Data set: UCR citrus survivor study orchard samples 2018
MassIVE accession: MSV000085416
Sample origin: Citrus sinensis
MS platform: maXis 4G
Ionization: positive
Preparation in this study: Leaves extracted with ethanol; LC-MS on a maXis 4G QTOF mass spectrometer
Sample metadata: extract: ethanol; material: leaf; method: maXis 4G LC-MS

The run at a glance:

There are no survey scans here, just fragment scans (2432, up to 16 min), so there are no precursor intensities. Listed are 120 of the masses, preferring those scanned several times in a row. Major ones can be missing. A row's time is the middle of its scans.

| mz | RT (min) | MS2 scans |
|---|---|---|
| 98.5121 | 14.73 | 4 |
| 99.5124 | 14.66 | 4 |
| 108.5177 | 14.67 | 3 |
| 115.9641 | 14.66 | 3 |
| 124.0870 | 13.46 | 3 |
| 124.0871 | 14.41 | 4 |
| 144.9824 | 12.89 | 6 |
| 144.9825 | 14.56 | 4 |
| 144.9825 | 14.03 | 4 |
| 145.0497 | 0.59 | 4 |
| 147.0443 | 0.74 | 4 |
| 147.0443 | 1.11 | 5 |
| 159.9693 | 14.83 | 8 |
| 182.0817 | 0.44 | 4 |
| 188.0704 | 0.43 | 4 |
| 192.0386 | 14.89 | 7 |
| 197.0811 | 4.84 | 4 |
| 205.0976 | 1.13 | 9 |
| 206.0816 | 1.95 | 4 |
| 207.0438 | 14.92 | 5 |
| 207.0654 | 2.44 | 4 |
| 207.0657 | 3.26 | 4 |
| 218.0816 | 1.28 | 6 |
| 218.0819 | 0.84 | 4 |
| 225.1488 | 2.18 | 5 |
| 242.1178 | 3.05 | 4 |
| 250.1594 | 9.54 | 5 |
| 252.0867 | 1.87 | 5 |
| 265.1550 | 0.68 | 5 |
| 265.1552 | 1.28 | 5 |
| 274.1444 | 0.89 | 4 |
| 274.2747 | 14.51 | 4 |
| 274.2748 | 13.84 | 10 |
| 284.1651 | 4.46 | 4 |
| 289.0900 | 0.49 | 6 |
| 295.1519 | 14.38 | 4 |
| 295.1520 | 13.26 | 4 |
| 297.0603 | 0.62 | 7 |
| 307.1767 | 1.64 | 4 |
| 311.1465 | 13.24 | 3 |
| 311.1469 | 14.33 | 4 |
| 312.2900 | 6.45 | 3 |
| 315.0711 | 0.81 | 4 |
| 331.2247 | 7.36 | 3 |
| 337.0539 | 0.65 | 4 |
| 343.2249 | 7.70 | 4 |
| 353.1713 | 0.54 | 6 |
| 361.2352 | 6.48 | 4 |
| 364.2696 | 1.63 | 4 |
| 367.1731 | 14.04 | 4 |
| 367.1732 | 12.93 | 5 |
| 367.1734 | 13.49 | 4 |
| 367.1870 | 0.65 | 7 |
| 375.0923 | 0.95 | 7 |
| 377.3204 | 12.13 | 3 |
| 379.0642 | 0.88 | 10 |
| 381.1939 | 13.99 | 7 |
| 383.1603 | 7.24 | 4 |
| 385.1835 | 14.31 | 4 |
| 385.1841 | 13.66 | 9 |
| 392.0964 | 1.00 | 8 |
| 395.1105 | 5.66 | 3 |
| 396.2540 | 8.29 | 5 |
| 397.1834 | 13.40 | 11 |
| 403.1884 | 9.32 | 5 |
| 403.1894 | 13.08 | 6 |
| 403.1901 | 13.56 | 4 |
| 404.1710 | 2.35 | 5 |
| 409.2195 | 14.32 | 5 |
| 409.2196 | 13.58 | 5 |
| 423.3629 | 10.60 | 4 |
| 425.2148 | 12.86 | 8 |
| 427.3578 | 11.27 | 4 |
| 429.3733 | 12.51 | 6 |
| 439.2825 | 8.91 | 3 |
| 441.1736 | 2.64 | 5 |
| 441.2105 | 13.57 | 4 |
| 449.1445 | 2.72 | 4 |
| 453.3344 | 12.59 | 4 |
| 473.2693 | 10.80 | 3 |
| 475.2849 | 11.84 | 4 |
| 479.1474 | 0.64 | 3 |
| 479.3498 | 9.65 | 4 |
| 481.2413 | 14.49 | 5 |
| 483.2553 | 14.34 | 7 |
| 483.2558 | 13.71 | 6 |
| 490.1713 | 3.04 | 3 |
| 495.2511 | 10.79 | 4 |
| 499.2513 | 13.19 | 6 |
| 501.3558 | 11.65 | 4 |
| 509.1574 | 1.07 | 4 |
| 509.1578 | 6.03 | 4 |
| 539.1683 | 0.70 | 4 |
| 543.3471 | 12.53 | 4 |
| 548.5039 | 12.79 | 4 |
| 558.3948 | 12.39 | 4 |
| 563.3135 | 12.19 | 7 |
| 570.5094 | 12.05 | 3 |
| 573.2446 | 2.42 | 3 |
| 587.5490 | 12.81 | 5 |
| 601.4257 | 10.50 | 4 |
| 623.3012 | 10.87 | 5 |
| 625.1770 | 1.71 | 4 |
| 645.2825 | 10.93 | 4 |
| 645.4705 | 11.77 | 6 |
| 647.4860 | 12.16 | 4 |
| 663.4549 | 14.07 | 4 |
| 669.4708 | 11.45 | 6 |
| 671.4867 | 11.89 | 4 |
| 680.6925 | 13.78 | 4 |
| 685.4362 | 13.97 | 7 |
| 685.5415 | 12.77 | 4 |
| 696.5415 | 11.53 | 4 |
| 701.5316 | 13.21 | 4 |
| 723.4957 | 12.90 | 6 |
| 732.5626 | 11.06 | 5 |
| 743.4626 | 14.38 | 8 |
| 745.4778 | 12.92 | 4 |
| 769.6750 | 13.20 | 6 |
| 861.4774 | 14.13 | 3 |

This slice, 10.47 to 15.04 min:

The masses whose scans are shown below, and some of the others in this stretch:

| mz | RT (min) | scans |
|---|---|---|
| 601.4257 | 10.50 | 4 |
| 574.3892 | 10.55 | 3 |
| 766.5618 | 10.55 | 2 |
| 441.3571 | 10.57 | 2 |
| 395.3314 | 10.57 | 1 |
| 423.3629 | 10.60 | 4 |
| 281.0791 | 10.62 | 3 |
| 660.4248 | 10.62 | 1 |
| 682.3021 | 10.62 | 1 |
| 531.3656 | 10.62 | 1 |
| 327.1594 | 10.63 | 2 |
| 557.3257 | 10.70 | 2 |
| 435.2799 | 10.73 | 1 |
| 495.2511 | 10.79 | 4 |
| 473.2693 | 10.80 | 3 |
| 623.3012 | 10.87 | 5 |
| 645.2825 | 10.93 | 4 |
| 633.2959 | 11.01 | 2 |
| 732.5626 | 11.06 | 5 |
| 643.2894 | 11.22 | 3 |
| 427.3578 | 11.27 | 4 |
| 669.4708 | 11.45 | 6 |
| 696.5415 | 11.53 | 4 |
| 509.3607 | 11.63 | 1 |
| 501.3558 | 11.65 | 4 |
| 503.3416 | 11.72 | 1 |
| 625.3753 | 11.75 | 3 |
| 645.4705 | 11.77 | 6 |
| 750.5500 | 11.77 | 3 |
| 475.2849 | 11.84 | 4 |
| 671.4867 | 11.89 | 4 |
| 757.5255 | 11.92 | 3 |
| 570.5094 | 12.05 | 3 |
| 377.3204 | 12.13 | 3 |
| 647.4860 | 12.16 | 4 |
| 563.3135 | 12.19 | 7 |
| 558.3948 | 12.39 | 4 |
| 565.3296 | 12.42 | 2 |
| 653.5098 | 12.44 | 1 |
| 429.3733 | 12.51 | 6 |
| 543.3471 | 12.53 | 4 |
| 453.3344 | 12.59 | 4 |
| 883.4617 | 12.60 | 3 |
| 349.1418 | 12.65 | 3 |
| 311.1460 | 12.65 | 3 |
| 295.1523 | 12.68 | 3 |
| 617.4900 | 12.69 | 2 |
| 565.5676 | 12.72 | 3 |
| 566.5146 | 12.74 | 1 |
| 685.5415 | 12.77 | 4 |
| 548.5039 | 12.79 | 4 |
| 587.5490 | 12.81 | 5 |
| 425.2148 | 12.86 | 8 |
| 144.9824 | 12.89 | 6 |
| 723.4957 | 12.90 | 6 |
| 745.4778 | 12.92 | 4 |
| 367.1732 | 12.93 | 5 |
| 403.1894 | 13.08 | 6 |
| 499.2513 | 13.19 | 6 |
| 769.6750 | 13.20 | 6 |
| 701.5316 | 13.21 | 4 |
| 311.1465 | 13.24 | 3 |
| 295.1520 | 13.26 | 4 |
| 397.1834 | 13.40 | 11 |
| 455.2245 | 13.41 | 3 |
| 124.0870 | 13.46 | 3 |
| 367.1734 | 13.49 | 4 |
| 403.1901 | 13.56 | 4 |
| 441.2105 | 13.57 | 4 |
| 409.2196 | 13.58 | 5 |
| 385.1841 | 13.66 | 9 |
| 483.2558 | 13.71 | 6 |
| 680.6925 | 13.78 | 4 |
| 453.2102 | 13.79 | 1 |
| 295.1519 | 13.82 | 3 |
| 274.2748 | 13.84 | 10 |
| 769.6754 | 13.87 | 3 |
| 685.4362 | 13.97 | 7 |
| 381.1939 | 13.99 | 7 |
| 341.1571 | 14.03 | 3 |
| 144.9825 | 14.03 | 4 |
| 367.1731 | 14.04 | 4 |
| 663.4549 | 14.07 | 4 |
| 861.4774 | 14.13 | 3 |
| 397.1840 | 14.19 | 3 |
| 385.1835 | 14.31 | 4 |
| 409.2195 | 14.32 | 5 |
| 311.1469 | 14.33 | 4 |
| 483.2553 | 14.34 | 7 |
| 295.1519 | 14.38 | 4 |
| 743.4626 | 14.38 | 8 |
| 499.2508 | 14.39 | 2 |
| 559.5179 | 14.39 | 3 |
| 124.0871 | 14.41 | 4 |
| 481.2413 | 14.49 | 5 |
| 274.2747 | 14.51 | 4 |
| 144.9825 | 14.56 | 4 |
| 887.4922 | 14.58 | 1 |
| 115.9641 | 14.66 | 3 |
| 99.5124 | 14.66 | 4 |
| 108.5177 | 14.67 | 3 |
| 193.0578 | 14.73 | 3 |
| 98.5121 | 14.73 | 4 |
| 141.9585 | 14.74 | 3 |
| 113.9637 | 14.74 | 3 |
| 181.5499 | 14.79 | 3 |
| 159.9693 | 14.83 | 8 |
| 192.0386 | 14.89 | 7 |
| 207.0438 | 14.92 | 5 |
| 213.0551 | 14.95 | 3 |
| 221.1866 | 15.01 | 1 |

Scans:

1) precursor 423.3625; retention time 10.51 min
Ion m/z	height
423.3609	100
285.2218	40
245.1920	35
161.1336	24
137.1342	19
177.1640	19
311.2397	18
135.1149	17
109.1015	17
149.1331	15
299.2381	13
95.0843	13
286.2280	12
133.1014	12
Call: Tentative composition C30H47O+.

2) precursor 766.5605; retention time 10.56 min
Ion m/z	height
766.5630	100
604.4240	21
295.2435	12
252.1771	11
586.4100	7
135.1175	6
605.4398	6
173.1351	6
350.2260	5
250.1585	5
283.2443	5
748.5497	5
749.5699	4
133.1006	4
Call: Precursor loses H2O to 748.5497. No confident formula. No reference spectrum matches.

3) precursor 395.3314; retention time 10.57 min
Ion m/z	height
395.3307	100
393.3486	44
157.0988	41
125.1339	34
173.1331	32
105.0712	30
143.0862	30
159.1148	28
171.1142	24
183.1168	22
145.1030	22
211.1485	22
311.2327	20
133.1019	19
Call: Tentative composition C28H43O+.

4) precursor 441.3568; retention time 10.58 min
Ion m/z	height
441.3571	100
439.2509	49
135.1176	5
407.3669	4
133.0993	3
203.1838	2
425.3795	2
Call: Tentative composition C24H50NaO5+. This ion alone may not settle the call.

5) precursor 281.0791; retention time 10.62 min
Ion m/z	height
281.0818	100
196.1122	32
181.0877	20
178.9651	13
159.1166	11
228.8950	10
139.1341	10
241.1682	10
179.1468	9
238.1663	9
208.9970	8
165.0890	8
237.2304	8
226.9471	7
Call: No confident formula. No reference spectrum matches.

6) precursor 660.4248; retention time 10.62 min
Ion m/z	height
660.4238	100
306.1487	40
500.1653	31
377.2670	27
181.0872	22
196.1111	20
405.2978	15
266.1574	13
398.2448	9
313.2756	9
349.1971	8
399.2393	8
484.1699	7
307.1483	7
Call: No confident formula. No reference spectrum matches.

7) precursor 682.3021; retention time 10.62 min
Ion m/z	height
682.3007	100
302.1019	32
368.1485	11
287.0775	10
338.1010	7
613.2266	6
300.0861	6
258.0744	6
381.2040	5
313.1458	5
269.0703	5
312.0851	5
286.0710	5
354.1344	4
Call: Tentatively C=CC(C)(C)c1cc2c(O)c3c(c(C(C)(C)C=C)c2oc1=O)OC(C)(C)CC3c1c(OC)cc(O)c2c(=O)c3ccc(OC)c(OC)c3[nH]c12 or a related isomer (C40H43NO9, [M+H]+). Confidence 0.51.
Ranked candidates for C40H43NO9 [M+H]+:
- 0.38 C=CC(C)(C)c1cc2c(O)c3c(c(C(C)(C)C=C)c2oc1=O)OC(C)(C)CC3c1c(OC)cc(O)c2c(=O)c3ccc(OC)c(OC)c3[nH]c12
- 0.62 other
Annotated peaks:
- 682.3007 precursor
- 368.1485 C21H22NO5+
- 354.1344 C20H20NO5+
- 338.1010 C16H18O8+•
- 313.1458 C22H19NO+•
- 312.0851 C14H16O8+•
- 302.1019 C16H16NO5+
- 300.0861 C16H14NO5+
- 286.0710 C15H12NO5+
- 258.0744 C11H14O7+•

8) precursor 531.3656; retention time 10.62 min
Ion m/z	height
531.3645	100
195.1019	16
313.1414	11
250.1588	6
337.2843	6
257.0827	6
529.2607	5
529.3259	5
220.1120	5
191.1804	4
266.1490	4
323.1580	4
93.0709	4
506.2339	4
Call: Tentative composition C30H52NaO6+. This scan alone may not settle the call.

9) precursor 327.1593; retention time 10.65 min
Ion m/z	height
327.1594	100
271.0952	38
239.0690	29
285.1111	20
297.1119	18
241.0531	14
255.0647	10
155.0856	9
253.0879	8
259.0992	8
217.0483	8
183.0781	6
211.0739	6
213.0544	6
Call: Ion formula C20H23O4+; adduct and structure open. This scan alone may not settle the call.

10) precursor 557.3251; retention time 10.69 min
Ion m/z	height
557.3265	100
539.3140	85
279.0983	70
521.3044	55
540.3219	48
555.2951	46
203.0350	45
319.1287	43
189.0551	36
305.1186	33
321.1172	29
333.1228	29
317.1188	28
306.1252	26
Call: Precursor loses H2O to 539.3140, 2 H2O to 521.3044. No confident formula. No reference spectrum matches.

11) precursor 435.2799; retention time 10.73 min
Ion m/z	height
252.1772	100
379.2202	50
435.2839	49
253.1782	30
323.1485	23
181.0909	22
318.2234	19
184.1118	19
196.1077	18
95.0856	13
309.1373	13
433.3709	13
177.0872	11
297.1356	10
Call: Tentative composition C31H35N2+. This scan alone may not settle the call.

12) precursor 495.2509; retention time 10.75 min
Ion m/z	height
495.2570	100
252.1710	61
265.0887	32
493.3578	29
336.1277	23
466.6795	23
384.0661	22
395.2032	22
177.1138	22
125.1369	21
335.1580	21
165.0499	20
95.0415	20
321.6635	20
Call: No confident formula. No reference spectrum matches.

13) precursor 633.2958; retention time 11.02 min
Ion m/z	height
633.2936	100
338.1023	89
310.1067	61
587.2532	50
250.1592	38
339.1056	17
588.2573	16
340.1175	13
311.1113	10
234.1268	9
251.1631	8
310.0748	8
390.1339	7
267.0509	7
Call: Precursor loses C2H6O to 587.2532. Formula candidates: C31H45N4O8S+, score 0.08. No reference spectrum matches.

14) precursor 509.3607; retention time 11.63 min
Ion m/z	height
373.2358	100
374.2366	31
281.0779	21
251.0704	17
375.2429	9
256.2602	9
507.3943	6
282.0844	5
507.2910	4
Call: Tentative composition C31H50NaO4+. Confidence 0.66.
Annotated peaks:
- 373.2358 C21H34NaO4+

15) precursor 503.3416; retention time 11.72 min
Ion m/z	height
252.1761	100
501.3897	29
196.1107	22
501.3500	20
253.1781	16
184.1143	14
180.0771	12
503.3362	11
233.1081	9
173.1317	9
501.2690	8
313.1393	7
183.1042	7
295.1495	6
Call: Tentative composition C36H43N2+. This scan alone may not settle the call.

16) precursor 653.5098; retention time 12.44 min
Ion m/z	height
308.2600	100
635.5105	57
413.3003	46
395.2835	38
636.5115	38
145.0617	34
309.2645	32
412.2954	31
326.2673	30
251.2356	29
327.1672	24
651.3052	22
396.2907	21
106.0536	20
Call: C37H69N2O7+; most likely C37H68N2O7 as [M+H]+. No structure assigned.

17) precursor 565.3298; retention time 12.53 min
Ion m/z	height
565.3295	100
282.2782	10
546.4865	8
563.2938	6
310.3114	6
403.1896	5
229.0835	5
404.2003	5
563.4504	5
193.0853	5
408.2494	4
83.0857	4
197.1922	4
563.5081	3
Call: Low-mass fragments fit 83.0857 C6H11+. No confident formula. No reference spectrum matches.

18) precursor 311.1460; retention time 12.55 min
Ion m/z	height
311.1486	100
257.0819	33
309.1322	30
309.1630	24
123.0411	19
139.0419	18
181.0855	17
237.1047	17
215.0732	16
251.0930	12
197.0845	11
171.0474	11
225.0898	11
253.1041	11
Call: Tentative composition C14H24NaO6+. This scan alone may not settle the call.

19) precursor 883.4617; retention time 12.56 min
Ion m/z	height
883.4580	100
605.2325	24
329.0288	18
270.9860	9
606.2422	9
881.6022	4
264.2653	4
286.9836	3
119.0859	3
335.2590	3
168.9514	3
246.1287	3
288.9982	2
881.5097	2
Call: Tentative composition C50H68NaO12+. Confidence 0.58.
Annotated peaks:
- 883.4580 precursor
- 606.2422 C32H39NaO10+•
- 335.2590 C21H35O3+
- 329.0288 C16H9O8+
- 119.0859 C9H11+

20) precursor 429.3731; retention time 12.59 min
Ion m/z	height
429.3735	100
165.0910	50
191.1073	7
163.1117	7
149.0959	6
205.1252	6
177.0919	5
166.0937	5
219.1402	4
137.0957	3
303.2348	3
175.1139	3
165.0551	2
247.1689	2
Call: C29H49O2+; most likely C29H48O2 as [M+H]+. No structure assigned. Confidence 0.71.
Annotated peaks:
- 429.3735 precursor
- 247.1689 C16H23O2+
- 191.1073 C12H15O2+
- 177.0919 C11H13O2+
- 165.0910 C10H13O2+
- 163.1117 C11H15O+
- 149.0959 C10H13O+
- 137.0957 C9H13O+

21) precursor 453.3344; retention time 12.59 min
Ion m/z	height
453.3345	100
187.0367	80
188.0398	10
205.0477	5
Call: Tentative composition C28H46NaO3+. Confidence 0.58.
Ranked candidates for C28H46O3 [M+Na]+:
- 0.11 Cc1c(O)cc2c(c1C=O)OC(C)(CCCC(C)CCCC(C)CCCC(C)C)CC2
- 0.10 Cc1cc(O)c(C=O)c2c1OC(C)(CCCC(C)CCCC(C)CCCC(C)C)CC2
- 0.06 CC(=O)c1c(O)ccc2c1OC(C)(CCCC(C)CCCC(C)CCCC(C)C)CC2
- 0.04 CC(=O)c1cc2c(cc1O)OC(C)(CCCC(C)CCCC(C)CCCC(C)C)CC2
- 0.69 other
Annotated peaks:
- 453.3345 precursor
- 187.0367 C9H8NaO3+

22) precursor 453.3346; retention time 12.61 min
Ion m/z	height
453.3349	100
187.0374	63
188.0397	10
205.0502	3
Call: Formula candidates: C23H50O6P+, score 0.28. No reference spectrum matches.

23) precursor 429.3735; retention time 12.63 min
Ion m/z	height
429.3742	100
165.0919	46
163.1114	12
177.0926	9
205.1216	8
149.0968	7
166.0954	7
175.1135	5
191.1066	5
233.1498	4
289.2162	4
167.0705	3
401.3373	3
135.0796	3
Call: Ion formula C29H49O2+; adduct and structure open. This scan alone may not settle the call. Confidence 0.96.
Annotated peaks:
- 429.3742 precursor
- 289.2162 C19H29O2+
- 205.1216 C13H17O2+
- 191.1066 C12H15O2+
- 165.0919 C10H13O2+
- 163.1114 C11H15O+
- 149.0968 C10H13O+
- 135.0796 C9H11O+

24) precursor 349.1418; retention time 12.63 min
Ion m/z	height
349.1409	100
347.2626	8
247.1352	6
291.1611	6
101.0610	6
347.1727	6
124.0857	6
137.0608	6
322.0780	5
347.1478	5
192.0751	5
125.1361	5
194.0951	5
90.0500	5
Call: Tentative composition C20H22NaO4+. This scan alone may not settle the call.

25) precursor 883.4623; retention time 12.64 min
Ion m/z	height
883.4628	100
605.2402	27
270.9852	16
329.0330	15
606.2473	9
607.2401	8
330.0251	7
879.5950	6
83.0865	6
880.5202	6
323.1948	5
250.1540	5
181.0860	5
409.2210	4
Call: No confident formula. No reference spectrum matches.

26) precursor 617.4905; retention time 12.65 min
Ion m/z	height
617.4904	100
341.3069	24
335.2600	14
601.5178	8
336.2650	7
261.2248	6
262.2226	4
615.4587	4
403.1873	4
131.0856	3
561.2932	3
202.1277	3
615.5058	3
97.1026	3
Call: Low-mass fragments fit 131.0856 C10H11+. No confident formula. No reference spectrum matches.

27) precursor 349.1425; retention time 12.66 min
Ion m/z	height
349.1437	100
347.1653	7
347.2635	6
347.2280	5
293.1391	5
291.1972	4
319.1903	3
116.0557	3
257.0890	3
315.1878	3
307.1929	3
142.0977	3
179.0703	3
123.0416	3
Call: Low-mass fragments fit 142.0977 C6H12N3O+. No confident formula. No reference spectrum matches.

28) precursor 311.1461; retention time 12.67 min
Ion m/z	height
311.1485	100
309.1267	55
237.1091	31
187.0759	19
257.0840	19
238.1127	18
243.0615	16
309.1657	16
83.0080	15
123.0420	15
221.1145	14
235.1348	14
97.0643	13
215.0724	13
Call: Tentative composition C14H24NaO6+. This scan alone may not settle the call.

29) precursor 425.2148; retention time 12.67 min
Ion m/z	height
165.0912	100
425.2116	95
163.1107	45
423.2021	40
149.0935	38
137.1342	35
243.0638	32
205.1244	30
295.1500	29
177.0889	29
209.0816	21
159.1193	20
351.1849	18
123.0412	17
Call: Low-mass fragments fit 165.0912 C10H13O2+. No confident formula. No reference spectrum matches.

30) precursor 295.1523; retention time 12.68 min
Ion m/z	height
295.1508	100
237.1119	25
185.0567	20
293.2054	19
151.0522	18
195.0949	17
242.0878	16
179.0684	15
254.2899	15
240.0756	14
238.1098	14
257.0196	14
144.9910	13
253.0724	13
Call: Tentative composition C14H24NaO5+. This scan alone may not settle the call.

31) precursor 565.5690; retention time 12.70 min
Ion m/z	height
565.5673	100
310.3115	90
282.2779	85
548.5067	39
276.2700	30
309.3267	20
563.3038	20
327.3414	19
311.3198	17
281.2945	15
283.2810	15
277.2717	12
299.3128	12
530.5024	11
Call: Tentative composition C36H73N2O2+. This scan alone may not settle the call.

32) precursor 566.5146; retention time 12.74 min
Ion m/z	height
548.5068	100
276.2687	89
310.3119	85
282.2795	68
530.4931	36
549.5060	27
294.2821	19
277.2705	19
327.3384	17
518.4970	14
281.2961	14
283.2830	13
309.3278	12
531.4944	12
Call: Ion formula C35H68NO4+; adduct and structure open.

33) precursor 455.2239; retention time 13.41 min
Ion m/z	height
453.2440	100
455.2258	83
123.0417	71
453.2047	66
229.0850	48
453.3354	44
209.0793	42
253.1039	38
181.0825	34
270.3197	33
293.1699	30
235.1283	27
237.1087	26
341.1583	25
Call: Precursor loses C6H10O5 to 293.1699. No confident formula. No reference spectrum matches.

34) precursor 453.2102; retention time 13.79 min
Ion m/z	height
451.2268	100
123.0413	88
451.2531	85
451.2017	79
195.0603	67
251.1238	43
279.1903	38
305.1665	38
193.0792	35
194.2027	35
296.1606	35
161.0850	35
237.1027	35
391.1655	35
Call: No confident formula. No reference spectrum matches.

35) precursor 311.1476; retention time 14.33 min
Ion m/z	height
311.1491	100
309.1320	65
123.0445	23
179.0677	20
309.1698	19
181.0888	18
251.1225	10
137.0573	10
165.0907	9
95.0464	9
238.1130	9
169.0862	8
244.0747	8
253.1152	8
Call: Precursor loses C6H10O4 to 165.0907. Low-mass fragments fit 169.0862 C9H13O3+, 123.0445 C7H7O2+. No confident formula. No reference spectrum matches.

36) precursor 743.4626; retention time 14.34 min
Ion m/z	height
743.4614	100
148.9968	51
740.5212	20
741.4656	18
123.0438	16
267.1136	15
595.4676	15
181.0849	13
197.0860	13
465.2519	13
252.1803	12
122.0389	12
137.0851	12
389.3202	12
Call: Low-mass fragments fit 123.0438 C7H7O2+. No confident formula. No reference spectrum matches.

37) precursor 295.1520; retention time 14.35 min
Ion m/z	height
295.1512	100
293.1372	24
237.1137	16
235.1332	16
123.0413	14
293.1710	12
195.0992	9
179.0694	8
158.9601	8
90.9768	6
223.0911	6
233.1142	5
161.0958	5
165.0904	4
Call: Tentative composition C14H24NaO5+.

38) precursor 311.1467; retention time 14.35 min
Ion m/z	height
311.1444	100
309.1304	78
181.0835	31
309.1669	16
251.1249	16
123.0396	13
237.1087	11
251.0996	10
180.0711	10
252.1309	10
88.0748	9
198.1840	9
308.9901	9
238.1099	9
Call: Precursor loses C2H4O2 to 251.1249. No confident formula. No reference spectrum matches.

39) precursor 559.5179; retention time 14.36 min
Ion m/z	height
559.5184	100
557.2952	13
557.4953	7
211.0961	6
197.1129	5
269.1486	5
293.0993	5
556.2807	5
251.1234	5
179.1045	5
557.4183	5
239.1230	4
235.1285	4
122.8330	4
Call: Tentative composition C34H68N2NaO2+. This ion alone may not settle the call.

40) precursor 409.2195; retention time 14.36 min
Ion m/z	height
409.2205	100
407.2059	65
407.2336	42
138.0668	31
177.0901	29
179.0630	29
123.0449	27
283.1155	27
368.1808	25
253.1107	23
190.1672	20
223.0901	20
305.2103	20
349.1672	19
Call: Tentative composition C20H34NaO7+. This spectrum alone may not be enough to confirm it.

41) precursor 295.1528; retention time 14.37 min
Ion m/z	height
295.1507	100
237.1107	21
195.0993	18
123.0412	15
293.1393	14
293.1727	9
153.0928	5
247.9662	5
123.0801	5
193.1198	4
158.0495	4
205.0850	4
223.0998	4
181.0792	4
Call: Reads as inorganic or metal-containing ion. This scan alone may not settle the call. Confidence 0.61.

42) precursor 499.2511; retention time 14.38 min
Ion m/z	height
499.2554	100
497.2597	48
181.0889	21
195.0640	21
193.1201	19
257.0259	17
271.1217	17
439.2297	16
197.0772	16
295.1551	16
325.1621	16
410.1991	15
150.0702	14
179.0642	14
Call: Precursor loses C2H4O2 to 439.2297. No confident formula. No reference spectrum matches.

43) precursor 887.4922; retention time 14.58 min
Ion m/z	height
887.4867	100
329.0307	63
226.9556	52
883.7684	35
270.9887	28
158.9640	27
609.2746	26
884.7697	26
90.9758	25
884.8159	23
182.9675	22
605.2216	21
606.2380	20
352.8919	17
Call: No confident formula. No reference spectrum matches.

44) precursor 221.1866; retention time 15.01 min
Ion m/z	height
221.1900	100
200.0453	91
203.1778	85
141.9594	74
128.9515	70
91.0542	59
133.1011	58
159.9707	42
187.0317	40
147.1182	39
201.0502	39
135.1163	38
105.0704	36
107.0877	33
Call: No confident formula. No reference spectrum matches.

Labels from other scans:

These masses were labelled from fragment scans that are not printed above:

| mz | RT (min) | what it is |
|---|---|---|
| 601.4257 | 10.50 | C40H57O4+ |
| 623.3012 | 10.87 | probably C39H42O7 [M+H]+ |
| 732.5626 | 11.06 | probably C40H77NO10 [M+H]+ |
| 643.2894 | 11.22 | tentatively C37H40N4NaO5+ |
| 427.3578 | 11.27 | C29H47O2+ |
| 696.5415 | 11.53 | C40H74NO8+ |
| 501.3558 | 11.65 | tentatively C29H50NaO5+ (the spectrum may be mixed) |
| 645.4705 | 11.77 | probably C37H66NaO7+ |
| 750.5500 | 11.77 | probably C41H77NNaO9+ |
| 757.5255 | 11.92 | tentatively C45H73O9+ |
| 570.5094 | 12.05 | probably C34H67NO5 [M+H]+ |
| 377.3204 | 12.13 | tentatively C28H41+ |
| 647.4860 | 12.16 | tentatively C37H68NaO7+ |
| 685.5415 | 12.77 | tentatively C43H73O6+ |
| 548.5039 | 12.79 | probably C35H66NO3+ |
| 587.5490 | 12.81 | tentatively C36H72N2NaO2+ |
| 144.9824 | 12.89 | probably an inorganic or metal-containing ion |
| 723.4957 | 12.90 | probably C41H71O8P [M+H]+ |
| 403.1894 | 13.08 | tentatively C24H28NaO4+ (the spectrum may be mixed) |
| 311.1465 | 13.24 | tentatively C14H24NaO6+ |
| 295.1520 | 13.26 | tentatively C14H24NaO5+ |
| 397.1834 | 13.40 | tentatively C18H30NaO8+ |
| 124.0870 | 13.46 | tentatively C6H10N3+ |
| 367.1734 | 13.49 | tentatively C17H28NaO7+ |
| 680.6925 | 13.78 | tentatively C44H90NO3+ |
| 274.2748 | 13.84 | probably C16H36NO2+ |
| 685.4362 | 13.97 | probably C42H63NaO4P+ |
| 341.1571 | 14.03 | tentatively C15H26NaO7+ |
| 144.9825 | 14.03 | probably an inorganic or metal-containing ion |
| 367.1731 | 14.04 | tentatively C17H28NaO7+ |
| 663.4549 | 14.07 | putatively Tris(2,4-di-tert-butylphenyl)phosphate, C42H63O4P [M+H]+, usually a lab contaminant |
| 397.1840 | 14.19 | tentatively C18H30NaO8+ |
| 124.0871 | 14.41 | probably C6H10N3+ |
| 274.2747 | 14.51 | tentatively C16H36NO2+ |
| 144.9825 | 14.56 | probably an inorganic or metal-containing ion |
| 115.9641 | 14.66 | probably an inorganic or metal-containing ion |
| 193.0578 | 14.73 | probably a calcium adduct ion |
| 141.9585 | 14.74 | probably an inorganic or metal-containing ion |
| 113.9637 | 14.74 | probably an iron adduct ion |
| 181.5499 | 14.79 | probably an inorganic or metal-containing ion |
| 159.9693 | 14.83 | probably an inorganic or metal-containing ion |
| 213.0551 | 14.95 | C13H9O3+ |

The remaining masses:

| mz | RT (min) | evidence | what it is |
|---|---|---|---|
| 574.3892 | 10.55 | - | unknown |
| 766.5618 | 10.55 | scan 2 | unknown |
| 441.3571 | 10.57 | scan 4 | tentatively C24H50NaO5+ |
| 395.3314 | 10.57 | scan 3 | tentatively C28H43O+ |
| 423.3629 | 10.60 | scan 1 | tentatively C30H47O+ |
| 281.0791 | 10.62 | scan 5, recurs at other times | unknown (perhaps background, or a peak's tail) |
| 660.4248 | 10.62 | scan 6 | unknown |
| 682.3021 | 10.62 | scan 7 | tentatively C=CC(C)(C)c1cc2c(O)c3c(c(C(C)(C)C=C)c2oc1=O)OC(C)(C)CC3c1c(OC)cc(O)c2c(=O)c3ccc(OC)c(OC)c3[nH]c12 or an isomer, C40H43NO9 [M+H]+ |
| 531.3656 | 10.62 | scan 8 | tentatively C30H52NaO6+ |
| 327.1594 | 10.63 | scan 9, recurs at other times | probably C20H23O4+ (perhaps background, or a peak's tail) |
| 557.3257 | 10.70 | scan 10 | unknown |
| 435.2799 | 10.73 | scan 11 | tentatively C31H35N2+ |
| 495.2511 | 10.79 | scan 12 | unknown |
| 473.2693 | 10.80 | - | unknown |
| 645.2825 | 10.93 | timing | probably [M+Na]+ of the molecule that gives 623.3012 (C39H42O7) |
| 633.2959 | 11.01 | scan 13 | unknown |
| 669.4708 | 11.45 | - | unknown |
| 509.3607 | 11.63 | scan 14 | tentatively C31H50NaO4+ |
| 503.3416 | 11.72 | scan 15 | tentatively C36H43N2+ |
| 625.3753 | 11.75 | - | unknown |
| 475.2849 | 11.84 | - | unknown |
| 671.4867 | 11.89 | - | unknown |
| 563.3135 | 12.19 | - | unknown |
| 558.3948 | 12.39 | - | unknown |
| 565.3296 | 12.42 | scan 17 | unknown |
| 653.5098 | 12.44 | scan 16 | probably C37H68N2O7 [M+H]+ |
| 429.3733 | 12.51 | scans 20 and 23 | probably C29H48O2 [M+H]+ |
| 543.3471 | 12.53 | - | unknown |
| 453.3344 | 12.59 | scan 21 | tentatively C28H46NaO3+ |
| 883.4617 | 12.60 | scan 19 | tentatively C50H68NaO12+ |
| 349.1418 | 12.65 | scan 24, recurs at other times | tentatively C20H22NaO4+ (perhaps background, or a peak's tail) |
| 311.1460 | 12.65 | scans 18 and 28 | tentatively C14H24NaO6+ |
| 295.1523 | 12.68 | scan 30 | tentatively C14H24NaO5+ |
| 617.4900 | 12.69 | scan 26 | unknown |
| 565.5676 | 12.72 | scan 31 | tentatively C36H73N2O2+ |
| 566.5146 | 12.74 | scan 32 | probably C35H68NO4+ |
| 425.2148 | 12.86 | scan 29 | unknown |
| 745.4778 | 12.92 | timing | probably [M+Na]+ of the molecule that gives 723.4957 (C41H71O8P) |
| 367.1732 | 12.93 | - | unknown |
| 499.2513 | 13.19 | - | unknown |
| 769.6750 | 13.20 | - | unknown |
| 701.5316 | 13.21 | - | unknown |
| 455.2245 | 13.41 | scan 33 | unknown |
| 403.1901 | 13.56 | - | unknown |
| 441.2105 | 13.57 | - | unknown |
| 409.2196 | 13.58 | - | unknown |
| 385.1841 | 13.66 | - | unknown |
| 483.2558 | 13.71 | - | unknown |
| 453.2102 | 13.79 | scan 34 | unknown |
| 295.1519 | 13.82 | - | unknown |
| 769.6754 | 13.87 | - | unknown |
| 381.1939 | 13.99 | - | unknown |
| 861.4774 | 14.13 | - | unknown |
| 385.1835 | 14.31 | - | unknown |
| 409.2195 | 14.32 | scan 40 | tentatively C20H34NaO7+ |
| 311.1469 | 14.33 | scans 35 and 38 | unknown |
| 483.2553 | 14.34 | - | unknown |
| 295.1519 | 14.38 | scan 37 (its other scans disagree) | tentatively C14H24NaO5+ |
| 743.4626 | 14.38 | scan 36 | unknown |
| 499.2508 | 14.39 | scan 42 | unknown |
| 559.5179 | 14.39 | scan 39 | tentatively C34H68N2NaO2+ |
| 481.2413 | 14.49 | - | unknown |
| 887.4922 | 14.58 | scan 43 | unknown |
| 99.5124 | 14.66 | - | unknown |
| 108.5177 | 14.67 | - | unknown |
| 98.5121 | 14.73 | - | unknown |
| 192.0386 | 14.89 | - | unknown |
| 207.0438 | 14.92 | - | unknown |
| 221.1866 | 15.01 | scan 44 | unknown |

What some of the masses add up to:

- At 10.87 min, 2 masses probably come from one molecule, C39H42O7: 623.3012 [M+H]+ and 645.2825 [M+Na]+.
- At 12.90 min, 2 masses probably come from one molecule, C41H71O8P: 723.4957 [M+H]+ and 745.4778 [M+Na]+.